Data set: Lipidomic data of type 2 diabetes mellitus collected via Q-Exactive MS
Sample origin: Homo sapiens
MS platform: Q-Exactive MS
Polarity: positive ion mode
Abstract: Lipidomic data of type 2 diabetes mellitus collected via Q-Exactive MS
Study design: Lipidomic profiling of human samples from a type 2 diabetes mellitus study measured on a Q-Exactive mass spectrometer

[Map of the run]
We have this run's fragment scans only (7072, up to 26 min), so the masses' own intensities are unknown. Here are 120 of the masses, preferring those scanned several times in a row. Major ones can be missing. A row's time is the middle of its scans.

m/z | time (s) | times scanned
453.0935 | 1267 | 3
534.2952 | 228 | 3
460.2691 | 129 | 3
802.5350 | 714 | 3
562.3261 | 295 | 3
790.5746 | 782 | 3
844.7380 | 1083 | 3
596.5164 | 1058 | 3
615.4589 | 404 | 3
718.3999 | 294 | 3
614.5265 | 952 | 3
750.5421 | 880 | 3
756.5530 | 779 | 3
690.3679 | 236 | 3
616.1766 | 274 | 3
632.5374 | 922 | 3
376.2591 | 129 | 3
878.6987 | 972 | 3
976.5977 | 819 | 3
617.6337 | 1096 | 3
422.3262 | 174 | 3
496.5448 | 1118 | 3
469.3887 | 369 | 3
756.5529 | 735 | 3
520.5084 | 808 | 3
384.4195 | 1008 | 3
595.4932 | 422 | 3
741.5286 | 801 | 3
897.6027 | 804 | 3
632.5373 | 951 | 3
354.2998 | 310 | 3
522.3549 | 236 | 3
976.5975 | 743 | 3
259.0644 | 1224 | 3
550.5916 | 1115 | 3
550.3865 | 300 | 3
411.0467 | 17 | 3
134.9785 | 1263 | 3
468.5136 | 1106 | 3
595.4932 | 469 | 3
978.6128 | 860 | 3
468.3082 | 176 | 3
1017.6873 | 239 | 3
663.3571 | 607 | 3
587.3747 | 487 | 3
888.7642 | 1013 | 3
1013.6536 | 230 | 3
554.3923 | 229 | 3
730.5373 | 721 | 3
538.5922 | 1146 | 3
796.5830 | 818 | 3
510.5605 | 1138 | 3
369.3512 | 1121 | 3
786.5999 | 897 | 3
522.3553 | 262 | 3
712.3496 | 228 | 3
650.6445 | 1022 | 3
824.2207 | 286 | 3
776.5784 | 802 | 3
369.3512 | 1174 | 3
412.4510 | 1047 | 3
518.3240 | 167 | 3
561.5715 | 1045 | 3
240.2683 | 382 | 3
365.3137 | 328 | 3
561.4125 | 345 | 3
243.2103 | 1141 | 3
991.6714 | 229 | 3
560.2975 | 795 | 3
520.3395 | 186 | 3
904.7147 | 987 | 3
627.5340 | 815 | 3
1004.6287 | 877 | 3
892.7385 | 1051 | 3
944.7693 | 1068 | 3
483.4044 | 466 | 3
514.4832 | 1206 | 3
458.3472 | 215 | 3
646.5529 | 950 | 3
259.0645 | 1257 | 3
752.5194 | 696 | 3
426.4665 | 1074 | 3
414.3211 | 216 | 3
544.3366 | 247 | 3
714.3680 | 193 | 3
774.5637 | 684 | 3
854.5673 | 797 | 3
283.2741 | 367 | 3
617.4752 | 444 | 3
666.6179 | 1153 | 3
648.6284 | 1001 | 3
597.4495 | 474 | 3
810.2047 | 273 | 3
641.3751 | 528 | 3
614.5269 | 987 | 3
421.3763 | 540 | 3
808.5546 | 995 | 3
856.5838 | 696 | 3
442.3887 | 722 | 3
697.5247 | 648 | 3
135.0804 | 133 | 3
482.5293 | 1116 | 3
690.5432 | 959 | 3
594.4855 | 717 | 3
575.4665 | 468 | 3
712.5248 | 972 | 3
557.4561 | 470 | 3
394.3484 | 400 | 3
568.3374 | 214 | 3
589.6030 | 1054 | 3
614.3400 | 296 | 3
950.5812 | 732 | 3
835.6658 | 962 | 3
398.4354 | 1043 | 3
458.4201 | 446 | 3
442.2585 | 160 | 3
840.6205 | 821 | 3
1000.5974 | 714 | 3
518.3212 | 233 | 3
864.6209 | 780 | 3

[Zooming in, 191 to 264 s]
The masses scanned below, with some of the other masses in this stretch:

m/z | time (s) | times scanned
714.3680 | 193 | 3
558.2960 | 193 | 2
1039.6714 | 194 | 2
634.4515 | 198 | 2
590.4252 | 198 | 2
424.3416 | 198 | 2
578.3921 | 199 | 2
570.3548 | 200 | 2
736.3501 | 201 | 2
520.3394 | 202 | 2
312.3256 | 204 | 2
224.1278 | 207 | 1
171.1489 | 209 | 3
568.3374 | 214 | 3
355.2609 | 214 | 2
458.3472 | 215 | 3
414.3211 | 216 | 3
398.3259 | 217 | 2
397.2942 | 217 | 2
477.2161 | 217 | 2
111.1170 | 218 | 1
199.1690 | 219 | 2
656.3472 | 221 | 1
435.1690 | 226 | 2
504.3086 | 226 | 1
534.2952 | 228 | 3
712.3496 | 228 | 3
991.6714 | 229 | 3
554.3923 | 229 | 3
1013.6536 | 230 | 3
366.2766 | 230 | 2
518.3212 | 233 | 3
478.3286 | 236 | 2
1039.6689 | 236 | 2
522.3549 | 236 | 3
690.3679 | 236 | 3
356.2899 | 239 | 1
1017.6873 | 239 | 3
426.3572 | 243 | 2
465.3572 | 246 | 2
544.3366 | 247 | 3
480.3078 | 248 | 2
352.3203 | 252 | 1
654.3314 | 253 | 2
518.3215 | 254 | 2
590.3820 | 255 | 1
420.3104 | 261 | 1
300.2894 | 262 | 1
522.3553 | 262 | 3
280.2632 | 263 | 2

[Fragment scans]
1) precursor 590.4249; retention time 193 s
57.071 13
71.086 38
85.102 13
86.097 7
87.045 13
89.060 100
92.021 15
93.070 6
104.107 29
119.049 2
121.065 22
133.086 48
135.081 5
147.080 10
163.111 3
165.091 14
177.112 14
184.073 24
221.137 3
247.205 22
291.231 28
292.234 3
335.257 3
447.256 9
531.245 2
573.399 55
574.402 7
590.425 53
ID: Composition C31H60NO9+; not identified further.
Peak assignments:
- 57.071 C4H9+
- 71.086 C5H11+
- 85.102 C6H13+
- 87.045 C4H7O2+
- 93.070 C7H9+
- 121.065 C8H9O+
- 135.081 C9H11O+
- 147.080 C10H11O+
- 165.091 C10H13O2+
- 590.425 C31H60NO9+ (precursor)

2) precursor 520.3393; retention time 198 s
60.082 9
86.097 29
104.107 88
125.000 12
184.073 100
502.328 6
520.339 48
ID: [M+H]+ of LPC 18:2, C26H50NO7P (rule-based lipid annotation). Double-bond position and branching are not determined.
Peak assignments:
- 60.082 C3H10N+
- 86.097 C5H12N+
- 104.107 C5H14NO+
- 125.000 C2H6O4P+
- 184.073 C5H15NO4P+
- 520.339 C26H51NO7P+ (precursor)

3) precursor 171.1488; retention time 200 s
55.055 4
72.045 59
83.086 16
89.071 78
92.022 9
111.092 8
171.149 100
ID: Likely formula C9H18N2O ([M+H]+, ion C9H19N2O+).
Peak assignments:
- 55.055 C4H7+
- 72.045 C3H6NO+ loss of C6H13N
- 83.086 C6H11+ loss of C3H8N2O
- 89.071 C3H9N2O+ loss of C6H10
- 111.092 C6H11N2+ loss of C3H8O
- 171.149 C9H19N2O+ (precursor)
Possible structures for C9H18N2O [M+H]+ (probability):
- 3-Cyclohexyl-1,1-dimethylurea, CN(C)C(=O)NC1CCCCC1: 0.28
- none of these: 0.72

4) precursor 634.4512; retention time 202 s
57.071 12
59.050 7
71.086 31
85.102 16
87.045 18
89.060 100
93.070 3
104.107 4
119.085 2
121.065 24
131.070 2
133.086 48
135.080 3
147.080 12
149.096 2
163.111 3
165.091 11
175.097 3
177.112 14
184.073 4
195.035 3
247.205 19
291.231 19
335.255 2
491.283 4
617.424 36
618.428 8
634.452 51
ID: C33H60O10, seen as [M+NH4]+. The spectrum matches Nonoxynol-9, CCCCCCCCCc1ccc(OCCOCCOCCOCCOCCOCCOCCOCCOCCO)cc1 (MSI level 2). Regioisomers cannot be ruled out by MS2. Class: Benzenoids / Phenol ethers.
Peak assignments:
- 57.071 C4H9+ (*CCCC)
- 71.086 C5H11+ (*CCCCC)
- 85.102 C6H13+ (*CCCCCC)
- 87.045 C4H7O2+
- 89.060 C4H9O2+ (*CCOCCO)
- 93.070 C7H9+
- 119.085 C9H11+
- 121.065 C8H9O+
- 131.070 C6H11O3+
- 133.086 C6H13O3+ (*CCOCCOCCO)
- 135.080 C9H11O+
- 147.080 C10H11O+
- 149.096 C10H13O+
- 163.111 C11H15O+
- 165.091 C10H13O2+
- 175.097 C8H15O4+
- 634.452 C33H64NO10+ (precursor)

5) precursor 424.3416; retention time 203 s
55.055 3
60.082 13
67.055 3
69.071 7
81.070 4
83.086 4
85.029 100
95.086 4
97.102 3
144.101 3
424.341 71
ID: Composition C25H46NO4+; not identified further. Class: Fatty Acyls.
Peak assignments:
- 60.082 C3H10N+
- 69.071 C5H9+
- 81.070 C6H9+
- 83.086 C6H11+
- 85.029 C4H5O2+
- 424.341 C25H46NO4+ (precursor)

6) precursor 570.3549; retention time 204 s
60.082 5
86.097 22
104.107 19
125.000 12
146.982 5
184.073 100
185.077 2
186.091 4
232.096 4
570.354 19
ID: Composition C30H53NO7P+; not identified further. Class: Glycerophospholipids.
Peak assignments:
- 60.082 C3H10N+
- 86.097 C5H12N+
- 104.107 C5H14NO+
- 125.000 C2H6O4P+
- 184.073 C5H15NO4P+
- 570.354 C30H53NO7P+ (precursor)

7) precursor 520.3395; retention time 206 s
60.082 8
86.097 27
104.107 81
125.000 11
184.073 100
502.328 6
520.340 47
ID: Lipid: LPC 18:2 (C26H50NO7P, [M+H]+). The chain is known only by its carbons and double bonds.
Peak assignments:
- 60.082 C3H10N+
- 86.097 C5H12N+
- 104.107 C5H14NO+
- 125.000 C2H6O4P+
- 184.073 C5H15NO4P+
- 520.340 C26H51NO7P+ (precursor)

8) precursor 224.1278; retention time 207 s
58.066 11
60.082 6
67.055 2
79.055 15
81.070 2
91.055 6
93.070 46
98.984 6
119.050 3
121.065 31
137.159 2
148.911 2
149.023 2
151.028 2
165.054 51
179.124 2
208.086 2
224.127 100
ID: Composition C12H18NO3+; not identified further.
Peak assignments:
- 58.066 C3H8N+
- 60.082 C3H10N+
- 79.055 C6H7+
- 91.055 C7H7+
- 93.070 C7H9+
- 119.050 C8H7O+
- 121.065 C8H9O+
- 165.054 C9H9O3+ loss of C3H9N
- 224.127 C12H18NO3+ (precursor)
Possible structures for C12H18NO3 [M]+ (probability):
- tyrosine betaine, C[N+](C)(C)C(Cc1ccc(O)cc1)C(=O)O: 0.10
- C[N+](C)(C)CC(OC(=O)O)c1ccccc1 (in silico): 0.05
- none of these: 0.85

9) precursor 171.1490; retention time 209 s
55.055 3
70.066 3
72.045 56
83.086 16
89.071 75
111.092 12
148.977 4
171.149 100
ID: Likely formula C9H18N2O ([M+H]+, ion C9H19N2O+).
Peak assignments:
- 55.055 C4H7+
- 70.066 C4H8N+
- 72.045 C3H6NO+ loss of C6H13N
- 83.086 C6H11+ loss of C3H8N2O
- 89.071 C3H9N2O+ loss of C6H10
- 111.092 C6H11N2+ loss of C3H8O
- 171.149 C9H19N2O+ (precursor)
Possible structures for C9H18N2O [M+H]+ (probability):
- 3-Cyclohexyl-1,1-dimethylurea, CN(C)C(=O)NC1CCCCC1: 0.28
- none of these: 0.72

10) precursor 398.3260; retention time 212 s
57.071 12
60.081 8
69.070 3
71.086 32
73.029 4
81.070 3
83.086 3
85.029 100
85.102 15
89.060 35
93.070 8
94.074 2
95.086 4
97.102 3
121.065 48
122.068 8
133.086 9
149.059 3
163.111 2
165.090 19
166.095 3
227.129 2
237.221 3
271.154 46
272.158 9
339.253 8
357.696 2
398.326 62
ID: Level 3: CAR 16:1 | C23H43NO4 | [M+H]+.
Peak assignments:
- 57.071 C4H9+
- 60.081 C3H10N+
- 71.086 C5H11+
- 85.029 C4H5O2+
- 85.102 C6H13+
- 93.070 C7H9+
- 121.065 C8H9O+
- 339.253 C20H35O4+ loss of C3H9N
- 398.326 C23H44NO4+ (precursor)

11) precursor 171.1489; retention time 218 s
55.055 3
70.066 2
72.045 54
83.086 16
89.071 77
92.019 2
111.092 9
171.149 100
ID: Likely formula C9H18N2O ([M+H]+, ion C9H19N2O+).
Peak assignments:
- 55.055 C4H7+
- 72.045 C3H6NO+ loss of C6H13N
- 83.086 C6H11+ loss of C3H8N2O
- 89.071 C3H9N2O+ loss of C6H10
- 111.092 C6H11N2+ loss of C3H8O
- 171.149 C9H19N2O+ (precursor)
Possible structures for C9H18N2O [M+H]+ (probability):
- 3-Cyclohexyl-1,1-dimethylurea, CN(C)C(=O)NC1CCCCC1: 0.28
- none of these: 0.72

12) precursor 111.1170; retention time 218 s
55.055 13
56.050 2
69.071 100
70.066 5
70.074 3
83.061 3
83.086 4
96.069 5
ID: Composition C8H15+; not identified further.
Peak assignments:
- 55.055 C4H7+ loss of C4H8
- 69.071 C5H9+ loss of C3H6

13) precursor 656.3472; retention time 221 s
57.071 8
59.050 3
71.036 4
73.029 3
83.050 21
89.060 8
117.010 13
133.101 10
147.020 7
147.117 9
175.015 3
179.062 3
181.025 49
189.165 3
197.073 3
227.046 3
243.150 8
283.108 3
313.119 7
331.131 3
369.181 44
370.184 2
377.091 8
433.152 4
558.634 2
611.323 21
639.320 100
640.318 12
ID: Best formula C35H42FN9O3 as [M+H]+; not identified further.
Peak assignments:
- 57.071 C4H9+
- 83.050 C5H7O+
- 117.010 C3H2FN2O2+
- 133.101 C10H13+
- 147.020 C4H4FN2O3+
- 147.117 C11H15+
- 369.181 C14H22FN8O3+
- 377.091 C17H10FN8O2+
- 639.320 C35H40FN8O3+ loss of NH3
- 640.318 C34H39FN9O3+ loss of CH4

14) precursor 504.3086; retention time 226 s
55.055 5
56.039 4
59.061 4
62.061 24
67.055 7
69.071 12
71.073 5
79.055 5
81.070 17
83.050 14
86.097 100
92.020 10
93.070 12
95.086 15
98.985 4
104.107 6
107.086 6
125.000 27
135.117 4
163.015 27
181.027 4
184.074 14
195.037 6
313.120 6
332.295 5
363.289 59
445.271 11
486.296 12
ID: Composition C25H47NO7P+; not identified further. Class: Glycerophospholipids.
Peak assignments:
- 55.055 C4H7+
- 62.061 C2H8NO+
- 67.055 C5H7+
- 69.071 C5H9+
- 79.055 C6H7+
- 81.070 C6H9+
- 83.050 C5H7O+
- 86.097 C5H12N+
- 93.070 C7H9+
- 95.086 C7H11+
- 98.985 H4O4P+
- 104.107 C5H14NO+
- 107.086 C8H11+
- 125.000 C2H6O4P+
- 135.117 C10H15+
- 163.015 C5H8O4P+
- 181.027 C5H10O5P+
- 184.074 C5H15NO4P+
- 332.295 C22H38NO+
- 445.271 C23H42O6P+ loss of C2H5NO

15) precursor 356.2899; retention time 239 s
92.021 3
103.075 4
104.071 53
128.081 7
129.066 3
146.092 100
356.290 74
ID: Likely formula C19H37N3O3 ([M+H]+, ion C19H38N3O3+).
Peak assignments:
- 103.075 C5H11O2+
- 104.071 C4H10NO2+
- 128.081 C5H10N3O+
- 146.092 C5H12N3O2+
- 356.290 C19H38N3O3+ (precursor)
Possible structures for C19H37N3O3 [M+H]+ (probability):
- CCCCCCCCCCCCCC(=O)NC(=N)N(C)CC(=O)OC (in silico): 0.15
- none of these: 0.85

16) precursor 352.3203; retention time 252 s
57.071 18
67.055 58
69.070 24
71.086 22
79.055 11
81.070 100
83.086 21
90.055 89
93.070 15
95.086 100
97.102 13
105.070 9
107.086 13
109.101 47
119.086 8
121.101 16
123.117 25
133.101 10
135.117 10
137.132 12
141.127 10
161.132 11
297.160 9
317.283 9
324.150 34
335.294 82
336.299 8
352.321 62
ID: Composition C22H42NO2+; not identified further.
Peak assignments:
- 57.071 C4H9+
- 67.055 C5H7+
- 69.070 C5H9+
- 71.086 C5H11+
- 79.055 C6H7+
- 81.070 C6H9+
- 83.086 C6H11+
- 90.055 C3H8NO2+
- 93.070 C7H9+
- 95.086 C7H11+
- 97.102 C7H13+
- 105.070 C8H9+
- 107.086 C8H11+
- 109.101 C8H13+
- 119.086 C9H11+
- 121.101 C9H13+
- 123.117 C9H15+
- 133.101 C10H13+
- 135.117 C10H15+
- 137.132 C10H17+
- 141.127 C9H17O+
- 352.321 C22H42NO2+ (precursor)

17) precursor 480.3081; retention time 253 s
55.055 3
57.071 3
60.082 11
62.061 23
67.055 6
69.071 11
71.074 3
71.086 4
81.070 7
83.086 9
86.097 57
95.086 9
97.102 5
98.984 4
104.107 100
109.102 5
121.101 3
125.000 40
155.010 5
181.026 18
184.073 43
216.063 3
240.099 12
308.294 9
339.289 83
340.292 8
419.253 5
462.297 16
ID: Composition C23H47NO7P+; not identified further. Class: Glycerophospholipids.
Peak assignments:
- 60.082 C3H10N+
- 62.061 C2H8NO+
- 67.055 C5H7+
- 69.071 C5H9+
- 81.070 C6H9+
- 83.086 C6H11+
- 86.097 C5H12N+
- 95.086 C7H11+
- 97.102 C7H13+
- 98.984 H4O4P+
- 104.107 C5H14NO+
- 109.102 C8H13+
- 125.000 C2H6O4P+
- 155.010 C3H8O5P+
- 181.026 C5H10O5P+
- 184.073 C5H15NO4P+

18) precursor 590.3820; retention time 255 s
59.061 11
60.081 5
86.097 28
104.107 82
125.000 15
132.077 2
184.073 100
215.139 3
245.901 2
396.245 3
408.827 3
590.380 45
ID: Likely formula C30H56NO8P ([M+H]+, ion C30H57NO8P+). Class: Glycerophospholipids.
Peak assignments:
- 60.081 C3H10N+
- 86.097 C5H12N+
- 104.107 C5H14NO+
- 125.000 C2H6O4P+
- 184.073 C5H15NO4P+
- 590.380 C30H57NO8P+ (precursor)
Possible structures for C30H56NO8P [M+H]+ (probability):
- CCCCCc1oc(CCCCCCCCCCC(=O)OCC(O)COP(=O)([O-])OCC[N+](C)(C)C)c(C)c1C (in silico): 0.14
- CCCCCc1oc(CCCCCCCCCCC(=O)OC(CO)COP(=O)([O-])OCC[N+](C)(C)C)c(C)c1C (in silico): 0.06
- none of these: 0.80

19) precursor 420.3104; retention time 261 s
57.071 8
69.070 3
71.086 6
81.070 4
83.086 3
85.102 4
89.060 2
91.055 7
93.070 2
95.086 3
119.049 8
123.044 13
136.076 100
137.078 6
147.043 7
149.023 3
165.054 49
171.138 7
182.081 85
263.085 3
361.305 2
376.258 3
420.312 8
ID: [M+H]+ of Tyr-C16:0 (C25H41NO4); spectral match. CCCCCCCCCCCCCCCC(=O)NC(Cc1ccc(O)cc1)C(=O)O Branching and double-bond position are not determined by this spectrum. Belongs to Organic acids and derivatives / Carboxylic acids and derivatives.
Peak assignments:
- 57.071 C4H9+
- 69.070 C5H9+
- 71.086 C5H11+
- 81.070 C6H9+
- 83.086 C6H11+
- 85.102 C6H13+
- 91.055 C7H7+
- 95.086 C7H11+
- 119.049 C8H7O+
- 123.044 C7H7O2+
- 136.076 C8H10NO+
- 165.054 C9H9O3+
- 182.081 C9H12NO3+
- 420.312 C25H42NO4+ (precursor)

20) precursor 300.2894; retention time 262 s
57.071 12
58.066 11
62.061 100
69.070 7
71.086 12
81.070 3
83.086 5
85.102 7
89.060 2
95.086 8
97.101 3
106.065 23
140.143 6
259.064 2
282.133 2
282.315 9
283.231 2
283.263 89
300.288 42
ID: N-acylethanolamine; NAE 16:0; C18H37NO2; [M+H]+.
Peak assignments:
- 57.071 C4H9+
- 58.066 C3H8N+
- 62.061 C2H8NO+
- 69.070 C5H9+
- 71.086 C5H11+
- 83.086 C6H11+
- 85.102 C6H13+
- 95.086 C7H11+
- 140.143 C9H18N+
- 300.288 C18H38NO2+ (precursor)

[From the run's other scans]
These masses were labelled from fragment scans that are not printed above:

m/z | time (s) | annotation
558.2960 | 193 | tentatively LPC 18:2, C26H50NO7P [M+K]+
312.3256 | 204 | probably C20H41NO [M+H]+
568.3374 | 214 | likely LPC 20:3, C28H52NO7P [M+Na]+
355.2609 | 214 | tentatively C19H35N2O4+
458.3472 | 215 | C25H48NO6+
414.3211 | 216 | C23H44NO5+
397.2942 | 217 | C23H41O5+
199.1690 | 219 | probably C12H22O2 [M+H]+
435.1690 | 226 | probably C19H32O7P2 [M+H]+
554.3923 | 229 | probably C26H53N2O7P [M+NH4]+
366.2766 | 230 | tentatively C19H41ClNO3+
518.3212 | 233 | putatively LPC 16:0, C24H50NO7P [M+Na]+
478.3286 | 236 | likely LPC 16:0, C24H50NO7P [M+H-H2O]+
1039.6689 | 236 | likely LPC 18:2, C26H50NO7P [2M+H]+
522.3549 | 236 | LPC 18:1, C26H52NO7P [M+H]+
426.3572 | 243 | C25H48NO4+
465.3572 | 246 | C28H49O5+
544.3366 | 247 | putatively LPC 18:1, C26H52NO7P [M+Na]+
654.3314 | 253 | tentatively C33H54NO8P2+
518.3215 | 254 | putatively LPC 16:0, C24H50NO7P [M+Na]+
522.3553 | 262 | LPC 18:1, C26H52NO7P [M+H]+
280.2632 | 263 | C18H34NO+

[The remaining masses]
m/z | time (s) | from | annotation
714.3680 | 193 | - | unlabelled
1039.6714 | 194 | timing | probably [2M+H]+ of the molecule that gives 558.2960 (tentatively LPC 18:2)
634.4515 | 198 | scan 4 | putatively Nonoxynol-9, C33H60O10 [M+NH4]+, usually a lab contaminant
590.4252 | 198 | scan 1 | C31H60NO9+
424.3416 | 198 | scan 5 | C25H46NO4+
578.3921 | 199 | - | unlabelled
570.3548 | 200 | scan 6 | C30H53NO7P+
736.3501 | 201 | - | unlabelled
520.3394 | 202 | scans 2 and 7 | LPC 18:2, C26H50NO7P [M+H]+
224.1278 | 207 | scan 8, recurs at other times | C12H18NO3+ (perhaps background, or a peak's tail)
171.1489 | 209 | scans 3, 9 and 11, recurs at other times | probably C9H18N2O [M+H]+ (perhaps background, or a peak's tail)
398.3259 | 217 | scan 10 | CAR 16:1, C23H43NO4 [M+H]+
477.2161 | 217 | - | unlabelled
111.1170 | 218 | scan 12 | C8H15+
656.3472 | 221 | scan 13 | probably C35H42FN9O3 [M+H]+
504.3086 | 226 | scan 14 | C25H47NO7P+
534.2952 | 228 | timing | probably [M+K]+ of the molecule that gives 518.3212 (putatively LPC 16:0)
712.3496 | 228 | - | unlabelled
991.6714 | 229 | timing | probably [2M+H]+ of the molecule that gives 518.3212 (putatively LPC 16:0)
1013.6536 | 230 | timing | probably [2M+Na]+ of the molecule that gives 518.3212 (putatively LPC 16:0)
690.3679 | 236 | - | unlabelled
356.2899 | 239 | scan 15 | probably C19H37N3O3 [M+H]+
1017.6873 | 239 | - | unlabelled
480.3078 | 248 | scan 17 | C23H47NO7P+
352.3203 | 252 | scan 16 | C22H42NO2+
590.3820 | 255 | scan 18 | probably C30H56NO8P [M+H]+
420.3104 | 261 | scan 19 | putatively Tyr-C16:0 or an isomer, C25H41NO4 [M+H]+
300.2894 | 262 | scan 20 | NAE 16:0, C18H37NO2 [M+H]+

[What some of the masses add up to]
- At 193 s, 2 masses probably come from one molecule, tentatively LPC 18:2 (C26H50NO7P): 558.2960 [M+K]+ and 1039.6714 [2M+H]+.
- At 233 s, 4 masses probably come from one molecule, putatively LPC 16:0 (C24H50NO7P): 518.3212 [M+Na]+, 534.2952 [M+K]+, 991.6714 [2M+H]+ and 1013.6536 [2M+Na]+.